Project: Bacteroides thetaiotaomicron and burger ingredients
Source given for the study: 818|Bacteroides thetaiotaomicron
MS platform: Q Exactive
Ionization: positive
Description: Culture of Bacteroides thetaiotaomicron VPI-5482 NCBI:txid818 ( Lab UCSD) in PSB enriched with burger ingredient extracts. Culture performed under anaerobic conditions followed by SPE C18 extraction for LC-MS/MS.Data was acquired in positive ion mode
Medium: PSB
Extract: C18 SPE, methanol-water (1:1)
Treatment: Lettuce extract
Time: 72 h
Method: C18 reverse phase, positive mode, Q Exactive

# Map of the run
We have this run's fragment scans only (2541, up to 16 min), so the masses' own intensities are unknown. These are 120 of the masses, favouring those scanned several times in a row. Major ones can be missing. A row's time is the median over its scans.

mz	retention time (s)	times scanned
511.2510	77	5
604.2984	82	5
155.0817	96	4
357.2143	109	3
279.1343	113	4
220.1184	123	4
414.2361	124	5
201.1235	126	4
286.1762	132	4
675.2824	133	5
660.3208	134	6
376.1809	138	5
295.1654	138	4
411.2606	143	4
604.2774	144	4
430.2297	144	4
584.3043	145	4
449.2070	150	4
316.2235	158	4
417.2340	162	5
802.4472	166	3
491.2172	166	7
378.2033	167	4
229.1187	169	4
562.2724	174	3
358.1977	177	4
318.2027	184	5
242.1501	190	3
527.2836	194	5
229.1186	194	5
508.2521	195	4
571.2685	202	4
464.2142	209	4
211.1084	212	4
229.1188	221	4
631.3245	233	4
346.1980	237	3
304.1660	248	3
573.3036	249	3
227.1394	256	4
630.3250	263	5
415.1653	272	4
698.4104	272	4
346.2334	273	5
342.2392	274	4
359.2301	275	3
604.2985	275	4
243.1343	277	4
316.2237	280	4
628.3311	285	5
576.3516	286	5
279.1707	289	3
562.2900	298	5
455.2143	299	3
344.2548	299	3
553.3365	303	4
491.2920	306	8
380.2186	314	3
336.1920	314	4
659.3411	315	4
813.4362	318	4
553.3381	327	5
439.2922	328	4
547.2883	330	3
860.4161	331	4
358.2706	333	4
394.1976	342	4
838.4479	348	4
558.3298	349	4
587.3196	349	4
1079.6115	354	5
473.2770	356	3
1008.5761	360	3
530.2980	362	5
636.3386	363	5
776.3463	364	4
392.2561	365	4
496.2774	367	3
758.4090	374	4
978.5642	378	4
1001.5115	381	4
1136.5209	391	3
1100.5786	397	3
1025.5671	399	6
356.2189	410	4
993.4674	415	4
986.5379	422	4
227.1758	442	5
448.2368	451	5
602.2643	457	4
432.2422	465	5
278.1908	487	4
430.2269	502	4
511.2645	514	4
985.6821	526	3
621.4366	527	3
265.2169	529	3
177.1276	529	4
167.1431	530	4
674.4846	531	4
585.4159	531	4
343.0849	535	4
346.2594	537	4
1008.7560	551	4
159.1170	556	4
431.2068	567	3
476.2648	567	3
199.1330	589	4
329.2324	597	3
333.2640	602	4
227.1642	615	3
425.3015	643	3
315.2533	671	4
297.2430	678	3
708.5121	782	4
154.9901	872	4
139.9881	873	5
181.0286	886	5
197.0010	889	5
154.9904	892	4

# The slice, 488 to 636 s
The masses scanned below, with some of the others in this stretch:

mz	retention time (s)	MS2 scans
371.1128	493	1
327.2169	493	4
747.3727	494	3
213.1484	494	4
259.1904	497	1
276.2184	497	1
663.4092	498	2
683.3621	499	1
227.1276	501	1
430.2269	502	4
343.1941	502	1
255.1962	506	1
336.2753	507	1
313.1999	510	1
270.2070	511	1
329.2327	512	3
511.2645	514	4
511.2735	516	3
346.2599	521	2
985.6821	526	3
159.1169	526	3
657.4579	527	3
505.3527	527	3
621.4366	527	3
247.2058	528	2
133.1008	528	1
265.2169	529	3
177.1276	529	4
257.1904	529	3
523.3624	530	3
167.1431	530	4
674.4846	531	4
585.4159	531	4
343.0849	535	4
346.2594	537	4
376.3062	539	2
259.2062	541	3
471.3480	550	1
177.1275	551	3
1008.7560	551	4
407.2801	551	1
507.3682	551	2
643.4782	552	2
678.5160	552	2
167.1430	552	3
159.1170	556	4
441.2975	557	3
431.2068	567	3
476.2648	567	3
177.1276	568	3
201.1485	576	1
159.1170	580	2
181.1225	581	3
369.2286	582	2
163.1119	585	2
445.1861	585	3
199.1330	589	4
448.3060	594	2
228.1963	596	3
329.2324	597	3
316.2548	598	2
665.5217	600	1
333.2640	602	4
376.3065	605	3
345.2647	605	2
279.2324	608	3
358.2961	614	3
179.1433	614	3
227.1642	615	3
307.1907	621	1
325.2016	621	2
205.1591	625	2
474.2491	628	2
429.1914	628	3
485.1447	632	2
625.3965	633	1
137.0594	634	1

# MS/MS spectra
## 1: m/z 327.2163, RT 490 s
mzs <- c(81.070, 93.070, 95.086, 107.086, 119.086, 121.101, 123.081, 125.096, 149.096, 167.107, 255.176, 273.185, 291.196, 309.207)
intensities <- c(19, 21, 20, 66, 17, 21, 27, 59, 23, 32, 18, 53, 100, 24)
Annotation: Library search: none. No confident formula. Neutral losses: H2O to 309.207, 2 H2O to 291.196, 3 H2O to 273.185. Fragments with one fitting formula: 149.096 C10H13O+, 125.096 C8H13O+, 123.081 C8H11O+, 121.101 C9H13+, 119.086 C9H11+, 107.086 C8H11+, 95.086 C7H11+, 93.070 C7H9+, 81.070 C6H9+.

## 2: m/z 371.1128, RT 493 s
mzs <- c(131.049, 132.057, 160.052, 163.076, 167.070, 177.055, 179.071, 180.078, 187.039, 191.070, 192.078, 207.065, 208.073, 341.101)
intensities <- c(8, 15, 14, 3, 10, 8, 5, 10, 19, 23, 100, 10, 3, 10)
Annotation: Likely formula C20H18O7 ([M+H]+, ion C20H19O7+). Estimated probability 0.93.
Peak assignments: 131.049 C9H7O+; 132.057 C9H8O+•; 160.052 C10H8O2+•; 167.070 C9H11O3+; 177.055 C10H9O3+; 179.071 C10H11O3+; 187.039 C11H7O3+; 191.070 C11H11O3+; 192.078 C11H12O3+•; 207.065 C11H11O4+
Structure candidates for C20H18O7 [M+H]+, most likely first: 0.07 COc1cc(C2Oc3c(ccc4c3C=CC4=O)OC2CO)cc(OC)c1O (in silico); 0.03 COc1cc(C2Oc3ccc4c(c3OC2CO)C(=O)C=C4)cc(OC)c1O (in silico); 0.90 something else

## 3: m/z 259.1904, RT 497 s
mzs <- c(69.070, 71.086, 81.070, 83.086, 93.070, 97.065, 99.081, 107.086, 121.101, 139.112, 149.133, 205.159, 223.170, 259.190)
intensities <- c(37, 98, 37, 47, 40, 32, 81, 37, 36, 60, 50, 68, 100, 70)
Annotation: A weak lead: FA 14:1;O2, C14H26O4, [M+H]+. Estimated probability 0.56.
Peak assignments: 69.070 C5H9+; 71.086 C5H11+; 81.070 C6H9+; 83.086 C6H11+; 93.070 C7H9+; 97.065 C6H9O+; 99.081 C6H11O+; 107.086 C8H11+; 121.101 C9H13+; 139.112 C9H15O+; 149.133 C11H17+; 205.159 C14H21O+ (3 H2O lost); 223.170 C14H23O2+ (2 H2O lost); 259.190 C14H27O4+ (precursor)

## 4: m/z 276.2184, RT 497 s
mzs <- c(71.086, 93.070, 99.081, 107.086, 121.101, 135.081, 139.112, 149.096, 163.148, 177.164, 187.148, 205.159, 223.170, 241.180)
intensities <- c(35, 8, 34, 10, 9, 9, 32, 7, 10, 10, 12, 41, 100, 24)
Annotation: Tentative composition C14H30NO4+. Estimated probability 0.78.
Peak assignments: 71.086 C5H11+; 93.070 C7H9+; 99.081 C6H11O+; 107.086 C8H11+; 121.101 C9H13+; 135.081 C9H11O+; 139.112 C9H15O+; 149.096 C10H13O+; 163.148 C12H19+; 177.164 C13H21+; 187.148 C14H19+; 205.159 C14H21O+; 223.170 C14H23O2+ (2 H2O + NH3 lost); 241.180 C14H25O3+ (H2O + NH3 lost)

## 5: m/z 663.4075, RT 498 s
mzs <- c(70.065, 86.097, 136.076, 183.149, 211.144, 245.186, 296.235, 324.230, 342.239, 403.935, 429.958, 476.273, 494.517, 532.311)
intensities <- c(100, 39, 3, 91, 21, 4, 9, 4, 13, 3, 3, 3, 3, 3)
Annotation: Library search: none. Formula candidates: C32H59N2O12+ 0.19. Fragments with one fitting formula: 86.097 C5H12N+, 70.065 C4H8N+.

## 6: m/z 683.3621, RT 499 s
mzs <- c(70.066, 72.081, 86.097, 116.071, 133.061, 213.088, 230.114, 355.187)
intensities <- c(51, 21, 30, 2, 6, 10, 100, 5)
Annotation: Tentative composition C31H51N6O11+. Estimated probability 0.88.
Peak assignments: 70.066 C4H8N+; 72.081 C4H10N+; 86.097 C5H12N+; 133.061 C4H9N2O3+; 213.088 C9H13N2O4+; 230.114 C9H16N3O4+

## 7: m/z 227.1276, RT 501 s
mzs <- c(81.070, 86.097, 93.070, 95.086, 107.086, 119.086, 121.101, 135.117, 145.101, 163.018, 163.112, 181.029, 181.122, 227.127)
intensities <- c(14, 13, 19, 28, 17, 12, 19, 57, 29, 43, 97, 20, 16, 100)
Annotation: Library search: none. No confident formula. Neutral losses: CH2O2 to 181.122, CH2O2 + H2O to 163.112, C5H8O4 to 95.086, C6H10O4 to 81.070. Fragments with one fitting formula: 163.112 C11H15O+, 135.117 C10H15+, 121.101 C9H13+, 119.086 C9H11+, 107.086 C8H11+, 95.086 C7H11+, 93.070 C7H9+, 86.097 C5H12N+, 81.070 C6H9+.

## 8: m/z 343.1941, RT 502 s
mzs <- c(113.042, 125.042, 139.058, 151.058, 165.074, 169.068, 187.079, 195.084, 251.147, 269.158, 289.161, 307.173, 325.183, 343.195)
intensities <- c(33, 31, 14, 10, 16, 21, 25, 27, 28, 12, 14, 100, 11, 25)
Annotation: Tentative composition C18H31O4S+. Estimated probability 0.51.
Peak assignments: 113.042 C6H9S+; 125.042 C7H9S+; 139.058 C8H11S+; 151.058 C9H11S+; 165.074 C10H13S+; 169.068 C9H13OS+; 187.079 C9H15O2S+; 195.084 C11H15OS+; 251.147 C15H23OS+ (C3H8O3 lost); 269.158 C15H25O2S+ (C3H6O2 lost); 307.173 C18H27O2S+ (2 H2O lost); 325.183 C18H29O3S+ (H2O lost); 343.195 C18H31O4S+ (precursor)

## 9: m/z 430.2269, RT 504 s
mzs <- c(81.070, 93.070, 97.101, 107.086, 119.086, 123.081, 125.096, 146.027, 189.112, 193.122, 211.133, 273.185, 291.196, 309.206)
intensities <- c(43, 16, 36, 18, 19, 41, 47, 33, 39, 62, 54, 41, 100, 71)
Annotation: Likely formula C21H35NO6S ([M+H]+, ion C21H36NO6S+). Estimated probability 0.79.
Peak assignments: 81.070 C6H9+; 93.070 C7H9+; 97.101 C7H13+; 107.086 C8H11+; 119.086 C9H11+; 123.081 C8H11O+; 125.096 C8H13O+; 146.027 C5H8NO2S+; 189.112 C9H17O4+; 193.122 C12H17O2+; 211.133 C12H19O3+; 273.185 C18H25O2+; 291.196 C18H27O3+; 309.206 C18H29O4+

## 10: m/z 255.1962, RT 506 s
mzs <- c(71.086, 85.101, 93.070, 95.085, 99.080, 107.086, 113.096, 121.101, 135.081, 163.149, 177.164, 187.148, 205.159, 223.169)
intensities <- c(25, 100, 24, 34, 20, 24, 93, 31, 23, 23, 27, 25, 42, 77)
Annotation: Likely formula C15H26O3 ([M+H]+, ion C15H27O3+). Estimated probability 0.79.
Peak assignments: 71.086 C5H11+; 85.101 C6H13+; 93.070 C7H9+; 95.085 C7H11+; 99.080 C6H11O+; 107.086 C8H11+; 113.096 C7H13O+; 121.101 C9H13+; 135.081 C9H11O+; 163.149 C12H19+ (C3H8O3 lost); 177.164 C13H21+ (C2H6O3 lost); 187.148 C14H19+; 205.159 C14H21O+; 223.169 C14H23O2+ (CH4O lost)

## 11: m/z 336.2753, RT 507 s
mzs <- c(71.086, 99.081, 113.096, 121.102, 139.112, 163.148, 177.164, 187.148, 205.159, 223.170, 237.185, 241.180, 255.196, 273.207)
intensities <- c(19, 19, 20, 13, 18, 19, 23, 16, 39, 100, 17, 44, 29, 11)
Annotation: Likely formula C17H34O5 ([M+NH4]+, ion C17H38NO5+). Estimated probability 0.78.
Peak assignments: 71.086 C5H11+; 99.081 C6H11O+; 113.096 C7H13O+; 121.102 C9H13+; 139.112 C9H15O+; 163.148 C12H19+; 177.164 C13H21+; 205.159 C14H21O+; 223.170 C14H23O2+; 237.185 C15H25O2+; 241.180 C14H25O3+; 255.196 C15H27O3+; 273.207 C15H29O4+

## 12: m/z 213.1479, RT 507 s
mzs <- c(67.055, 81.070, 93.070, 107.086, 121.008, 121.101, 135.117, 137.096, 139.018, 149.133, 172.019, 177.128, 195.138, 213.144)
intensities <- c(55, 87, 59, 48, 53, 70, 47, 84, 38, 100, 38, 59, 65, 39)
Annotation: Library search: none. No confident formula. Neutral losses: H2O to 195.138, 2 H2O to 177.128, CH2O2 + H2O to 149.133. Fragments with one fitting formula: 149.133 C11H17+, 137.096 C9H13O+, 135.117 C10H15+, 121.101 C9H13+, 107.086 C8H11+, 93.070 C7H9+, 81.070 C6H9+, 67.055 C5H7+.

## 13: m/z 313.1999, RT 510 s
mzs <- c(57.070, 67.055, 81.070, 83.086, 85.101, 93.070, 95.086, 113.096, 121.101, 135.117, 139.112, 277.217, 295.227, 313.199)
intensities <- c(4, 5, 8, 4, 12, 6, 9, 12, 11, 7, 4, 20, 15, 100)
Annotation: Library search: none. No confident formula. Fragments with one fitting formula: 139.112 C9H15O+, 135.117 C10H15+, 121.101 C9H13+, 113.096 C7H13O+, 95.086 C7H11+, 93.070 C7H9+, 85.101 C6H13+, 83.086 C6H11+, 81.070 C6H9+, 67.055 C5H7+, 57.070 C4H9+.

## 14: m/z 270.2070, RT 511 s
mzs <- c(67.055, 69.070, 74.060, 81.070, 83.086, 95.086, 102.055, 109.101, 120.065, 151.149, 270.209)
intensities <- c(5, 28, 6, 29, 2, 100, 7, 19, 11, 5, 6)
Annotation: Level 3: related to the [M+H]+ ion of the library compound, CC(C)=CCCC(C)=CCNC(C(=O)O)C(C)O, with +CH2 (+14.0157 Da). Likely C15H27NO3, observed as [M+H]+. The scaffold is a hypothesis.
Peak assignments: 67.055 C5H7+; 69.070 C5H9+; 74.060 C3H8NO+; 81.070 C6H9+; 83.086 C6H11+; 95.086 C7H11+; 102.055 C4H8NO2+; 109.101 C8H13+; 120.065 C4H10NO3+; 151.149 C11H19+; 270.209 C15H28NO3+ (precursor)

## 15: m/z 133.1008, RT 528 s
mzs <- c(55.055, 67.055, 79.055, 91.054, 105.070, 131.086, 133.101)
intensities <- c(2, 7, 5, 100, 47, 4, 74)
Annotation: Composition C10H13+; not identified further. Estimated probability 1.00.
Peak assignments: 67.055 C5H7+ (C5H6 lost); 79.055 C6H7+ (C4H6 lost); 91.054 C7H7+ (C3H6 lost); 105.070 C8H9+ (C2H4 lost); 133.101 C10H13+ (precursor)

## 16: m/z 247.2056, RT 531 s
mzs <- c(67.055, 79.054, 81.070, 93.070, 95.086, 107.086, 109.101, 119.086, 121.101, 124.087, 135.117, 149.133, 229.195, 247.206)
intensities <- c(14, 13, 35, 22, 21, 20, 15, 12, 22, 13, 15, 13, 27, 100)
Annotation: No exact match. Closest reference: FA 18:3 ([M+H-H2O]+ 261.2213), shifted by -14.0157 (-CH2). That gives C17H27O+. The link is tentative.
Peak assignments: 67.055 C5H7+; 79.054 C6H7+; 81.070 C6H9+; 93.070 C7H9+; 95.086 C7H11+; 107.086 C8H11+; 109.101 C8H13+; 119.086 C9H11+; 121.101 C9H13+; 135.117 C10H15+; 149.133 C11H17+ (C6H10O lost); 229.195 C17H25+ (H2O lost); 247.206 C17H27O+ (precursor)

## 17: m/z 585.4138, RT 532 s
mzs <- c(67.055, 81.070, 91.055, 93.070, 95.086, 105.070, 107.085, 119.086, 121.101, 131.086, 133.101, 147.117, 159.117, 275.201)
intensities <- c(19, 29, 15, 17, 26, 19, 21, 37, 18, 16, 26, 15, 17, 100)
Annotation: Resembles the [M+H-H2O]+ spectrum of alisol A 24-acetate (CC(=O)OC(C(O)CC(C)C1=C2CC(O)C3C4(C)CCC(=O)C(C)(C)C4CCC3(C)C2(C)CC1)C(C)(C)O, m/z 515.3731); the precursor differs by +C4H6O. That gives C36H57O6+. The scaffold is a hypothesis.
Peak assignments: 67.055 C5H7+; 81.070 C6H9+; 91.055 C7H7+; 93.070 C7H9+; 95.086 C7H11+; 105.070 C8H9+; 107.085 C8H11+; 119.086 C9H11+; 121.101 C9H13+; 131.086 C10H11+; 133.101 C10H13+; 147.117 C11H15+; 159.117 C12H15+

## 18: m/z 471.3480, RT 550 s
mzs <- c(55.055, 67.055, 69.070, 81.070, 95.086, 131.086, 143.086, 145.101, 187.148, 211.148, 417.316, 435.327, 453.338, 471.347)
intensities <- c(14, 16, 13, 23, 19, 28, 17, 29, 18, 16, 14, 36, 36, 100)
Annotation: Composition C30H47O4+; not identified further. Estimated probability 0.99.
Peak assignments: 55.055 C4H7+; 67.055 C5H7+; 69.070 C5H9+; 81.070 C6H9+; 95.086 C7H11+; 131.086 C10H11+; 143.086 C11H11+; 145.101 C11H13+; 187.148 C14H19+; 211.148 C16H19+; 417.316 C30H41O+ (3 H2O lost); 435.327 C30H43O2+ (2 H2O lost); 453.338 C30H45O3+ (H2O lost); 471.347 C30H47O4+ (precursor)

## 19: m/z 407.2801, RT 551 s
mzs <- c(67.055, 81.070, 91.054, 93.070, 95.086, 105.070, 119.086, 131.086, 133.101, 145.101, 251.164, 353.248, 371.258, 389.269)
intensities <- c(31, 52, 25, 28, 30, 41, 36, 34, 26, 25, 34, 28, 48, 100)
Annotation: Composition C24H39O5+; not identified further. Estimated probability 1.00. Class: Steroids and steroid derivatives.
Peak assignments: 67.055 C5H7+; 81.070 C6H9+; 91.054 C7H7+; 93.070 C7H9+; 95.086 C7H11+; 105.070 C8H9+; 119.086 C9H11+; 131.086 C10H11+; 133.101 C10H13+; 145.101 C11H13+; 251.164 C15H23O3+; 353.248 C24H33O2+ (3 H2O lost); 371.258 C24H35O3+ (2 H2O lost); 389.269 C24H37O4+ (H2O lost)

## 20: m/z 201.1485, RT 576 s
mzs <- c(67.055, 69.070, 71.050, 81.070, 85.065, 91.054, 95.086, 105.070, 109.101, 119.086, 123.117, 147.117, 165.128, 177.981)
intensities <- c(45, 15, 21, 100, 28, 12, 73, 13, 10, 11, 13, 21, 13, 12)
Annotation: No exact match. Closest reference: 3-Hydroxydecanoic acid, CCCCCCCC(O)CC(=O)O ([M+H]+ 189.1485), shifted by +12.0000 (+C). So [M+H]+ of C11H20O3. Treat the relationship as a lead only.
Peak assignments: 67.055 C5H7+; 69.070 C5H9+; 71.050 C4H7O+; 81.070 C6H9+; 85.065 C5H9O+; 91.054 C7H7+; 95.086 C7H11+; 105.070 C8H9+; 109.101 C8H13+ (C3H8O3 lost); 119.086 C9H11+; 123.117 C9H15+ (C2H6O3 lost); 147.117 C11H15+ (3 H2O lost); 165.128 C11H17O+ (2 H2O lost)

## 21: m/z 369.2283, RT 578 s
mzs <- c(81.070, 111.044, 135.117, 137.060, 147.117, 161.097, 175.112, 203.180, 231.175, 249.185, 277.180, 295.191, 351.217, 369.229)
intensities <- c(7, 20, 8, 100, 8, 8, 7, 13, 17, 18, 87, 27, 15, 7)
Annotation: Composition C20H33O6+; not identified further. Estimated probability 0.92.
Peak assignments: 81.070 C6H9+; 111.044 C6H7O2+; 135.117 C10H15+; 137.060 C8H9O2+; 147.117 C11H15+; 161.097 C11H13O+; 175.112 C12H15O+; 203.180 C15H23+; 231.175 C16H23O+; 249.185 C16H25O2+; 277.180 C17H25O3+ (C3H8O3 lost); 295.191 C17H27O4+ (C3H6O2 lost); 351.217 C20H31O5+ (H2O lost); 369.229 C20H33O6+ (precursor)

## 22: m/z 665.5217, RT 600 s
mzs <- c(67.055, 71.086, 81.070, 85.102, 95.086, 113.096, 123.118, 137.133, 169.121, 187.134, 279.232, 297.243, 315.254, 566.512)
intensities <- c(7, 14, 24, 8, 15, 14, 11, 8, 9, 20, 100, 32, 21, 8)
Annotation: Tentative composition C36H73O10+. A better scan would help confirm this. Estimated probability 0.73.
Peak assignments: 67.055 C5H7+; 71.086 C5H11+; 81.070 C6H9+; 85.102 C6H13+; 95.086 C7H11+; 113.096 C7H13O+; 123.118 C9H15+; 137.133 C10H17+; 187.134 C10H19O3+; 279.232 C18H31O2+; 297.243 C18H33O3+; 315.254 C18H35O4+

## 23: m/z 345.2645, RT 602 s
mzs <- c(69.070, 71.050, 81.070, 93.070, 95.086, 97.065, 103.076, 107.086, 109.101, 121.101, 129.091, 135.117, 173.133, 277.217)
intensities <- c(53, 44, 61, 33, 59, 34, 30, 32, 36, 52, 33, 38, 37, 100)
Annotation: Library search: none. No confident formula. Fragments with one fitting formula: 135.117 C10H15+, 129.091 C7H13O2+, 121.101 C9H13+, 109.101 C8H13+, 107.086 C8H11+, 103.076 C5H11O2+, 97.065 C6H9O+, 95.086 C7H11+, 93.070 C7H9+, 81.070 C6H9+, 71.050 C4H7O+, 69.070 C5H9+.

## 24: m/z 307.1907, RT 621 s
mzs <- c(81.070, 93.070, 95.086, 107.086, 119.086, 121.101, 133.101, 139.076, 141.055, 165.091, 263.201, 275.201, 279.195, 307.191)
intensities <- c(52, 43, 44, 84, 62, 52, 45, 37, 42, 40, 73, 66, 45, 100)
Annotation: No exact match. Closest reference: FA 18:3;O2 ([M+H-H2O]+ 293.2111), shifted by +13.9793 (+O -H2). Ion formula C18H27O4+. Likely change: CH2 oxidized to a carbonyl. Treat the relationship as a lead only.
Peak assignments: 81.070 C6H9+; 93.070 C7H9+; 95.086 C7H11+; 107.086 C8H11+; 119.086 C9H11+; 121.101 C9H13+; 133.101 C10H13+; 139.076 C8H11O2+; 165.091 C10H13O2+; 307.191 C18H27O4+ (precursor)

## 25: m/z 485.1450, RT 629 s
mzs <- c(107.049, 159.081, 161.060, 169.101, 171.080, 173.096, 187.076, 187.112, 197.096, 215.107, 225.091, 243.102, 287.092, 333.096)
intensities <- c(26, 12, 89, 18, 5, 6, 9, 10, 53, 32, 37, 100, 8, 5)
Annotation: Composition C25H25O10+; not identified further. Estimated probability 0.97. Class: Carboxylic acids and derivatives.
Peak assignments: 107.049 C7H7O+; 159.081 C11H11O+; 161.060 C10H9O2+; 169.101 C13H13+; 171.080 C12H11O+; 173.096 C12H13O+; 187.076 C12H11O2+; 187.112 C13H15O+; 197.096 C14H13O+; 215.107 C14H15O2+; 225.091 C15H13O2+; 243.102 C15H15O3+; 287.092 C16H15O5+

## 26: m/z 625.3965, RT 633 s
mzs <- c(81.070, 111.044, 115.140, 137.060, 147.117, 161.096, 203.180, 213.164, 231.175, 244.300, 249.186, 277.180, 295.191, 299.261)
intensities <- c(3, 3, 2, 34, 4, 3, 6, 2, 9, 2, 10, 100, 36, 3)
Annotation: Composition C34H57O10+; not identified further. Estimated probability 0.98.
Peak assignments: 137.060 C8H9O2+; 147.117 C11H15+; 203.180 C15H23+; 231.175 C16H23O+; 249.186 C16H25O2+; 277.180 C17H25O3+; 295.191 C17H27O4+

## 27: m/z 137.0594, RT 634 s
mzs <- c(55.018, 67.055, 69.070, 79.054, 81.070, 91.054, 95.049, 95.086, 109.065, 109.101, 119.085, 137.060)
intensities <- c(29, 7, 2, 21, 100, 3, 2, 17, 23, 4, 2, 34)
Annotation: Composition C8H9O2+; not identified further. Estimated probability 1.00.
Peak assignments: 55.018 C3H3O+ (C5H6O lost); 67.055 C5H7+ (C3H2O2 lost); 79.054 C6H7+ (C2H2O2 lost); 81.070 C6H9+ (C2O2 lost); 109.065 C7H9O+ (CO lost); 137.060 C8H9O2+ (precursor)

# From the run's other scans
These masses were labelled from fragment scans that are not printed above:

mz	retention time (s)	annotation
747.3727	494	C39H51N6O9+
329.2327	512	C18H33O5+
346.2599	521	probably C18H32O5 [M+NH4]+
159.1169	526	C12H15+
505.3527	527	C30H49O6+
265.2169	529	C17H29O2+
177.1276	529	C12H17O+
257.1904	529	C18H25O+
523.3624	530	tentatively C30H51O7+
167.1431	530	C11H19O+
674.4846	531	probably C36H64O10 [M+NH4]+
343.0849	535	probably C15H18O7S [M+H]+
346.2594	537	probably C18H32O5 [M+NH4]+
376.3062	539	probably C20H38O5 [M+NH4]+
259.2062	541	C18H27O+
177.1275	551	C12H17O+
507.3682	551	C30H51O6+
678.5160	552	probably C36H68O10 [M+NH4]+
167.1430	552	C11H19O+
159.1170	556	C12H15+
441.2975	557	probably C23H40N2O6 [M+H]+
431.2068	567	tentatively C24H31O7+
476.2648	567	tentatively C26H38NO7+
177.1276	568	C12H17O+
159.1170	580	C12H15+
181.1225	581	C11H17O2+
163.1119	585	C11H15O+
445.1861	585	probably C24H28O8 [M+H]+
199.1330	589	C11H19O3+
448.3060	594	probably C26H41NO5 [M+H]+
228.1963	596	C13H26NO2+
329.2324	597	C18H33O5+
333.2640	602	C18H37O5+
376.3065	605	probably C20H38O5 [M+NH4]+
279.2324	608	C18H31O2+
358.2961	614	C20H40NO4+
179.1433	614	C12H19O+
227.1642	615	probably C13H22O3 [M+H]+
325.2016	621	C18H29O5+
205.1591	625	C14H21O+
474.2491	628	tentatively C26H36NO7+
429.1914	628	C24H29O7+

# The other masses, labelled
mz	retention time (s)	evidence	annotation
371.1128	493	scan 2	probably C20H18O7 [M+H]+
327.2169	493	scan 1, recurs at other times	unknown (perhaps background, or a peak's tail)
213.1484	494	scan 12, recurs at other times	unknown (perhaps background, or a peak's tail)
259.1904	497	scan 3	tentatively FA 14:1;O2, C14H26O4 [M+H]+
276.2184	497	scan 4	tentatively C14H30NO4+
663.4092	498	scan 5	unknown
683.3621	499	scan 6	tentatively C31H51N6O11+
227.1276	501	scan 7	unknown
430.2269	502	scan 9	probably C21H35NO6S [M+H]+
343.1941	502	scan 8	tentatively C18H31O4S+
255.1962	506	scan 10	probably C15H26O3 [M+H]+
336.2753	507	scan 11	probably C17H34O5 [M+NH4]+
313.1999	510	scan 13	unknown
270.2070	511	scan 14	probably C15H27NO3 [M+H]+
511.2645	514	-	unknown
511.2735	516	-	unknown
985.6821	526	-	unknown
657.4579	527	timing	probably [M+H]+ of the molecule that gives 674.4846 (C36H64O10)
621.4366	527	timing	probably [M+H-2H2O]+ of the molecule that gives 674.4846 (C36H64O10)
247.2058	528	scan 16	C17H27O+
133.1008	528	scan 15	C10H13+
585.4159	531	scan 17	C36H57O6+
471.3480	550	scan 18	C30H47O4+
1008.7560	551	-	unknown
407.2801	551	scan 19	C24H39O5+
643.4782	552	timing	probably [M+H-H2O]+ of the molecule that gives 678.5160 (C36H68O10)
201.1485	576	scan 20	probably C11H20O3 [M+H]+
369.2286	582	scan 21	C20H33O6+
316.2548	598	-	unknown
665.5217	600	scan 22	tentatively C36H73O10+
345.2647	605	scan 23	unknown
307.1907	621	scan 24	C18H27O4+
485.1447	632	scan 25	C25H25O10+
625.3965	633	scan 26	C34H57O10+
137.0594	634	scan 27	C8H9O2+

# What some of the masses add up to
- At 531 s, 3 masses probably come from one molecule, C36H64O10: 674.4846 [M+NH4]+, 657.4579 [M+H]+ and 621.4366 [M+H-2H2O]+.
- At 552 s, 2 masses probably come from one molecule, C36H68O10: 678.5160 [M+NH4]+ and 643.4782 [M+H-H2O]+.